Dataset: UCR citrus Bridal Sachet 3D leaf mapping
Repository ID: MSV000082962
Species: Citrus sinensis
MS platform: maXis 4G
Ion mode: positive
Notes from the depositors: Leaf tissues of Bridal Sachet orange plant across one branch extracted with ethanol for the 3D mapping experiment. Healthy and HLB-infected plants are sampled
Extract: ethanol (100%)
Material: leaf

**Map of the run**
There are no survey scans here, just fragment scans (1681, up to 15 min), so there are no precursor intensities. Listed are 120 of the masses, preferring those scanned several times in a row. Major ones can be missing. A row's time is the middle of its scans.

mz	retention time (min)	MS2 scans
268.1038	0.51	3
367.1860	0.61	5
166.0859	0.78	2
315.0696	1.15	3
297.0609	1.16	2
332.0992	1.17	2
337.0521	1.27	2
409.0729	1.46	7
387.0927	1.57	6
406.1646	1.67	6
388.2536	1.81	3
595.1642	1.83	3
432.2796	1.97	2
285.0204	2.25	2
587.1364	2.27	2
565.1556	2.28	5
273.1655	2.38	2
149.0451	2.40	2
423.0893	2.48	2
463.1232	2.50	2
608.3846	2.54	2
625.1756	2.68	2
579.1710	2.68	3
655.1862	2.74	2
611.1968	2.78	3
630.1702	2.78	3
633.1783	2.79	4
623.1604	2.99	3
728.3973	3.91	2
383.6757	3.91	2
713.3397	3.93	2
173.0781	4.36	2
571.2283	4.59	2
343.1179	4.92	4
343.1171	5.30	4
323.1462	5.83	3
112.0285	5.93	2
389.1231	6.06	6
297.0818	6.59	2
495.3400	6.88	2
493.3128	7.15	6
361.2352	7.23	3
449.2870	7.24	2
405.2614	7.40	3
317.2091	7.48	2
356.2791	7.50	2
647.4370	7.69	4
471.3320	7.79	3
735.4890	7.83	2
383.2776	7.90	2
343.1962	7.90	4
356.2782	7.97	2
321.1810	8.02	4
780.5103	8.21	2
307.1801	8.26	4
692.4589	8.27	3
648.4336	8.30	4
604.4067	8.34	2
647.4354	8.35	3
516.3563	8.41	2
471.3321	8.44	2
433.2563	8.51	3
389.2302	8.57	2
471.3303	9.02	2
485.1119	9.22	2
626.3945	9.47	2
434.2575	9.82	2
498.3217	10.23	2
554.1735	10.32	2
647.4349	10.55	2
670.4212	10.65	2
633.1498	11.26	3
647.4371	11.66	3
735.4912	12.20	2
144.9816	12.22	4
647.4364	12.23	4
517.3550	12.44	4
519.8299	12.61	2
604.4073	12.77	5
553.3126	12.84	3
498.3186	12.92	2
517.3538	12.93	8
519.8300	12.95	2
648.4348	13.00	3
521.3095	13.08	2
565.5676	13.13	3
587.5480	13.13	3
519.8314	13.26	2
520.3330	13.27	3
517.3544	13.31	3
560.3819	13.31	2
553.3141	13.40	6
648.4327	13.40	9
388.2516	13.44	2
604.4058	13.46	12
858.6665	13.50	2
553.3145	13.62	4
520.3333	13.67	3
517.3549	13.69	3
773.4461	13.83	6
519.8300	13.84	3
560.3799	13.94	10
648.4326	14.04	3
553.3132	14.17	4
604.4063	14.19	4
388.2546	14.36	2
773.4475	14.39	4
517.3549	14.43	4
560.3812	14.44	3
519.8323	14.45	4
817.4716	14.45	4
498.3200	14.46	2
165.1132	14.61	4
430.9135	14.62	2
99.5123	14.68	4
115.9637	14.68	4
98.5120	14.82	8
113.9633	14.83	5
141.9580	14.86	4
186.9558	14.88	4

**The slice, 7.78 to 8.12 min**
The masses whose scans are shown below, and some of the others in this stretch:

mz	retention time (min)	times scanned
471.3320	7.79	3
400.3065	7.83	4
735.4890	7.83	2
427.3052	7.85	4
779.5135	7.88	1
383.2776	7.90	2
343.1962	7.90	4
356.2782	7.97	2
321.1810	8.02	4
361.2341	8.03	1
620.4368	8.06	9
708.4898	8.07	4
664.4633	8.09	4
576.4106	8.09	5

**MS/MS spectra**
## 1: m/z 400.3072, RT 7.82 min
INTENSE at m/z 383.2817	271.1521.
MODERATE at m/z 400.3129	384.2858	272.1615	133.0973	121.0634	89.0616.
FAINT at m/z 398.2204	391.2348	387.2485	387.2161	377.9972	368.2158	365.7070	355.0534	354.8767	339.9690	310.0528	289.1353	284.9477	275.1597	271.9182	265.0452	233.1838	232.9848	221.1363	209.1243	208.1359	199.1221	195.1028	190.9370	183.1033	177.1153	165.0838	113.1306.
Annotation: Mass differences fit NH3 to 383.2817. The ion is C22H42NO5+. A better scan would help confirm this.

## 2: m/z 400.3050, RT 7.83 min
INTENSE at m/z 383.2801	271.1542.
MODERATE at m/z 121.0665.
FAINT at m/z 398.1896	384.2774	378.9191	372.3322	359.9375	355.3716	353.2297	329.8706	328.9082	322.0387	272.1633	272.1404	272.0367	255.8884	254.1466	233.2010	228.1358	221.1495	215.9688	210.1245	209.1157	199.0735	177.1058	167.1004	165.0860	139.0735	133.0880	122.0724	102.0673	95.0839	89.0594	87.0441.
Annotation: Assigned product ions: 383.2801 C22H39O5+, 271.1542 C14H23O5+, 209.1157 C12H17O3+. Tentative composition C22H42NO5+.

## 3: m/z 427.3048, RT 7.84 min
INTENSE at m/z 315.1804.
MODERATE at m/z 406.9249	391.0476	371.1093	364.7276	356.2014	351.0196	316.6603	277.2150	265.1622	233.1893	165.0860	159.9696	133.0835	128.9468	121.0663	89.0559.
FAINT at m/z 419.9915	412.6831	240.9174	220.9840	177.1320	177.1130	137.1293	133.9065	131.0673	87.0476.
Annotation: Tentative composition C24H43O6+. Another ion of the same compound would help confirm this.

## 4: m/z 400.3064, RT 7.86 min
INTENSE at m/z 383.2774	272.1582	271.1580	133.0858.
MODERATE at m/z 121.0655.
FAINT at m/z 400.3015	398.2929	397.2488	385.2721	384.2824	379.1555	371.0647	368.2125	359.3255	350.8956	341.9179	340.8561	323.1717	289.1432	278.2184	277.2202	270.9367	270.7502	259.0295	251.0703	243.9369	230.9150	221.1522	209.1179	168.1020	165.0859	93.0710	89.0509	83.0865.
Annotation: Mass differences fit NH3 to 383.2774. Tentative composition C22H42NO5+.

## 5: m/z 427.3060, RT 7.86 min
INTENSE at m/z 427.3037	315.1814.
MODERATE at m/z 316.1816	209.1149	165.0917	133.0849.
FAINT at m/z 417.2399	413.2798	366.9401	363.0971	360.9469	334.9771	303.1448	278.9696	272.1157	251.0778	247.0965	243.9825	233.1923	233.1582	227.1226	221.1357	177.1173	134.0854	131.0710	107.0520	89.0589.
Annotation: Tentative composition C24H43O6+. Another ion of the same compound would help confirm this.

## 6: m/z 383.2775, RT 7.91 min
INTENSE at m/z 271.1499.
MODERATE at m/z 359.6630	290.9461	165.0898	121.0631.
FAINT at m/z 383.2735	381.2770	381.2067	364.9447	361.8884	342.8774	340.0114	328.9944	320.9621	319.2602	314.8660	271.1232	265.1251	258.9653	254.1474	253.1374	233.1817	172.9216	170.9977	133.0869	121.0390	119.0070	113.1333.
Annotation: Tentative composition C22H39O5+. Much of the strong signal is not assigned to this ion.

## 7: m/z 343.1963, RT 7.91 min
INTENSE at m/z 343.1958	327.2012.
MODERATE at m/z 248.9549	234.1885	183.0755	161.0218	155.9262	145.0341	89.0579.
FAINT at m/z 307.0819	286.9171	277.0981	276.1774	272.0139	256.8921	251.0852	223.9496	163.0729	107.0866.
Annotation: Small ions: 107.0866 C8H11+, 89.0579 C4H9O2+. Formula: undetermined. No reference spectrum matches.

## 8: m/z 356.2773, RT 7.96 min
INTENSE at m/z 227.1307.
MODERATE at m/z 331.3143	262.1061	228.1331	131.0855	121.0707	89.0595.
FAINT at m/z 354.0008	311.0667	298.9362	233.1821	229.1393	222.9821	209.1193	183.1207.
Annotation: The ion is C20H38NO4+. A better scan would help confirm this. Much of the strong signal is not assigned to this ion.

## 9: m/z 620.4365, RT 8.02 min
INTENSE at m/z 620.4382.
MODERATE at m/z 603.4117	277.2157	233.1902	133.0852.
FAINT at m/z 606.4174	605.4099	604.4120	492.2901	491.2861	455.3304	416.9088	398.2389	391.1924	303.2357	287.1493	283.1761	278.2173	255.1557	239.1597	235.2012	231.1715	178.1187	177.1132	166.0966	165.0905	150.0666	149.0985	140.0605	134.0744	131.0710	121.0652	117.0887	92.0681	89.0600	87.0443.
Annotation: Mass differences fit NH3 to 603.4117. [M+NH4]+ of C32H58O10; best candidate, uncertain: Igepal CA, CC(C)(C)CC(C)(C)c1ccc(OCCOCCOCCOCCOCCOCCOCCOCCOCCO)cc1. Class: Benzene and substituted derivatives.
Ranked candidates for C32H58O10 [M+NH4]+:
Igepal CA, CC(C)(C)CC(C)(C)c1ccc(OCCOCCOCCOCCOCCOCCOCCOCCOCCO)cc1, p=0.57
CCCCCCCCc1ccc(OCCOCCOCCOCCOCCOCCOCCOCCOCCO)cc1, p=0.13
other, p=0.30

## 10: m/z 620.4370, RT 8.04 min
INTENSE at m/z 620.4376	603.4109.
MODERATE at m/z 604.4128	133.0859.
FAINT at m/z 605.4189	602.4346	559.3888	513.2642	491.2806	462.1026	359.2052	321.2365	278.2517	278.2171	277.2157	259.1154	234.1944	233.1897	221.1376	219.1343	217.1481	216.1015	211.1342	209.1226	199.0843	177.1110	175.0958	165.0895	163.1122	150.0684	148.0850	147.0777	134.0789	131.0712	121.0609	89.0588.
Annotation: Mass differences fit NH3 to 603.4109. [M+NH4]+ of C32H58O10; best candidate, uncertain: Igepal CA, CC(C)(C)CC(C)(C)c1ccc(OCCOCCOCCOCCOCCOCCOCCOCCOCCO)cc1. Class: Benzene and substituted derivatives.
Ranked candidates for C32H58O10 [M+NH4]+:
Igepal CA, CC(C)(C)CC(C)(C)c1ccc(OCCOCCOCCOCCOCCOCCOCCOCCOCCO)cc1, p=0.58
CCCCCCCCc1ccc(OCCOCCOCCOCCOCCOCCOCCOCCOCCO)cc1, p=0.13
other, p=0.29

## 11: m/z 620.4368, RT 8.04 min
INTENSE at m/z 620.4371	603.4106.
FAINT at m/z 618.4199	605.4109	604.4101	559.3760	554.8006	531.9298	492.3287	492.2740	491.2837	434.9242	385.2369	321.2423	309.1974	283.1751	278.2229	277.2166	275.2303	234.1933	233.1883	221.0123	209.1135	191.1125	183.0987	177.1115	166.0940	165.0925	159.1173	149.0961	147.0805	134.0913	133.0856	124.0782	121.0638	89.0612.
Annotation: Mass differences fit NH3 to 603.4106. [M+NH4]+ of C32H58O10; best candidate, uncertain: Igepal CA, CC(C)(C)CC(C)(C)c1ccc(OCCOCCOCCOCCOCCOCCOCCOCCOCCO)cc1. Class: Benzene and substituted derivatives.
Ranked candidates for C32H58O10 [M+NH4]+:
Igepal CA, CC(C)(C)CC(C)(C)c1ccc(OCCOCCOCCOCCOCCOCCOCCOCCOCCO)cc1, p=0.58
CCCCCCCCc1ccc(OCCOCCOCCOCCOCCOCCOCCOCCOCCO)cc1, p=0.13
other, p=0.29

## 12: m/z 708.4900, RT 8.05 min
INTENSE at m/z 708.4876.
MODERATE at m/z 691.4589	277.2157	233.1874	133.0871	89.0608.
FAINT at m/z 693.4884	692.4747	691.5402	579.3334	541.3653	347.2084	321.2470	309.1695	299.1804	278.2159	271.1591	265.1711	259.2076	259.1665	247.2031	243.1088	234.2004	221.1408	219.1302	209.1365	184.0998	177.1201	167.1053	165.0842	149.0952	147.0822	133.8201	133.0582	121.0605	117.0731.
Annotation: Mass differences fit NH3 to 691.4589. Tentative composition C36H70NO12+.
Ranked candidates for C36H66O12 [M+NH4]+:
CCCCCCCCc1ccc(OCCOCCOCCOCCOCCOCCOCCOCCOCCOCCOCCO)cc1, p=0.07
Octoxynol-11, CC(C)(C)CC(C)(C)c1ccc(OCCOCCOCCOCCOCCOCCOCCOCCOCCOCCOCCO)cc1, p=0.07
other, p=0.86

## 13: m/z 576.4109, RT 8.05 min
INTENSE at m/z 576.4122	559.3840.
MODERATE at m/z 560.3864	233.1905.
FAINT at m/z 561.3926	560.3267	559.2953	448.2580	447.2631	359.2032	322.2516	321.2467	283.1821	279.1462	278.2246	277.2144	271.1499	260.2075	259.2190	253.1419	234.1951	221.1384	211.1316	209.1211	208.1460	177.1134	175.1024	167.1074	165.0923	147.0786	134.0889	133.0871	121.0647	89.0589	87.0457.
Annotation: Mass differences fit NH3 to 559.3840. Fragment formulas: 559.3840 C30H55O9+, 277.2144 C18H29O2+, 89.0589 C4H9O2+. Likely Anapoe-X-114, CC(C)(C)CC(C)(C)c1ccc(OCCOCCOCCOCCOCCOCCOCCOCCO)cc1 (C30H54O9, [M+NH4]+). Class: Benzene and substituted derivatives.
Ranked candidates for C30H54O9 [M+NH4]+:
Anapoe-X-114, CC(C)(C)CC(C)(C)c1ccc(OCCOCCOCCOCCOCCOCCOCCOCCO)cc1, p=0.74
CCCCCCCCc1ccc(OCCOCCOCCOCCOCCOCCOCCOCCO)cc1, p=0.04
other, p=0.22

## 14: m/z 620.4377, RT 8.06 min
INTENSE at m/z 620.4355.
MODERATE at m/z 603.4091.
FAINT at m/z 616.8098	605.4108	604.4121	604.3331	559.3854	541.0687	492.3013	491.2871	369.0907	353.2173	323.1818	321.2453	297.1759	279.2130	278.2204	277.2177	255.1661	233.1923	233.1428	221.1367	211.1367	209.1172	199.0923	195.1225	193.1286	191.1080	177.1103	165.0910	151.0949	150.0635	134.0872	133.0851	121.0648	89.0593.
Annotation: Mass differences fit NH3 to 603.4091. [M+NH4]+ of C32H58O10; best candidate, uncertain: Igepal CA, CC(C)(C)CC(C)(C)c1ccc(OCCOCCOCCOCCOCCOCCOCCOCCOCCO)cc1. Class: Benzene and substituted derivatives.
Ranked candidates for C32H58O10 [M+NH4]+:
Igepal CA, CC(C)(C)CC(C)(C)c1ccc(OCCOCCOCCOCCOCCOCCOCCOCCOCCO)cc1, p=0.57
CCCCCCCCc1ccc(OCCOCCOCCOCCOCCOCCOCCOCCOCCO)cc1, p=0.13
other, p=0.30

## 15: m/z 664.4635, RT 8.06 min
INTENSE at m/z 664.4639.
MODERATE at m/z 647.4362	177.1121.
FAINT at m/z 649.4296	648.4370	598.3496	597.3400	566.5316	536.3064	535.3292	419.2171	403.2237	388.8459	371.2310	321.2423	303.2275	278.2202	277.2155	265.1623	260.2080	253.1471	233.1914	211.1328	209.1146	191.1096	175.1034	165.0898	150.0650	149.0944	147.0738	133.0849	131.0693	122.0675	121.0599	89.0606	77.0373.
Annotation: Mass differences fit NH3 to 647.4362. Fragments: 647.4362 C34H63O11+, 277.2155 C18H29O2+, 89.0606 C4H9O2+. [M+NH4]+ of C34H62O11; a weak lead is Oxtoxynol-10, CC(C)(C)CC(C)(C)c1ccc(OCCOCCOCCOCCOCCOCCOCCOCCOCCOCCO)cc1 or something close to it. Class: Benzene and substituted derivatives.
Ranked candidates for C34H62O11 [M+NH4]+:
Oxtoxynol-10, CC(C)(C)CC(C)(C)c1ccc(OCCOCCOCCOCCOCCOCCOCCOCCOCCOCCO)cc1, p=0.35
CCCCCCCCc1ccc(OCCOCCOCCOCCOCCOCCOCCOCCOCCOCCO)cc1, p=0.06
CCCCCC(C)(C)c1ccc(OCCOCCOCCOCCOCCOCCOCCOCCOCCOCCO)cc1, p=0.04
CC(C)(C)c1ccc(OCCOCCOCCOCCOCCOCCOCCOCCOCCOCCO)c(C(C)(C)C)c1, p=0.03
other, p=0.52

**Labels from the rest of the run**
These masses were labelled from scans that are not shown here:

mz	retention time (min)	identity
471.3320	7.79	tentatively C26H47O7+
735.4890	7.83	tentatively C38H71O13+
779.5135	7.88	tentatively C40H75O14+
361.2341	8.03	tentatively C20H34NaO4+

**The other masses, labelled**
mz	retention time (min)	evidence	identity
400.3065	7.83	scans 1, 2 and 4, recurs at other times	probably C22H42NO5+ (perhaps background, or a peak's tail)
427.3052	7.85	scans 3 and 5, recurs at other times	tentatively C24H43O6+ (perhaps background, or a peak's tail)
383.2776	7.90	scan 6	tentatively C22H39O5+ (the spectrum may be mixed)
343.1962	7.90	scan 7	unlabelled
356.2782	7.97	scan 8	probably C20H38NO4+ (the spectrum may be mixed)
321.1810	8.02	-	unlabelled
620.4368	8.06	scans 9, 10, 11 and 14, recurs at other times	tentatively Igepal CA, C32H58O10 [M+NH4]+, usually a lab contaminant (perhaps background, or a peak's tail)
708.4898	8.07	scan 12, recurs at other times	tentatively C36H70NO12+ (perhaps background, or a peak's tail)
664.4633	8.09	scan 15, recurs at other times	tentatively Oxtoxynol-10 or an isomer, C34H62O11 [M+NH4]+, usually a lab contaminant (perhaps background, or a peak's tail)
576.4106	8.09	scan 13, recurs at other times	likely Anapoe-X-114, C30H54O9 [M+NH4]+, usually a lab contaminant (perhaps background, or a peak's tail)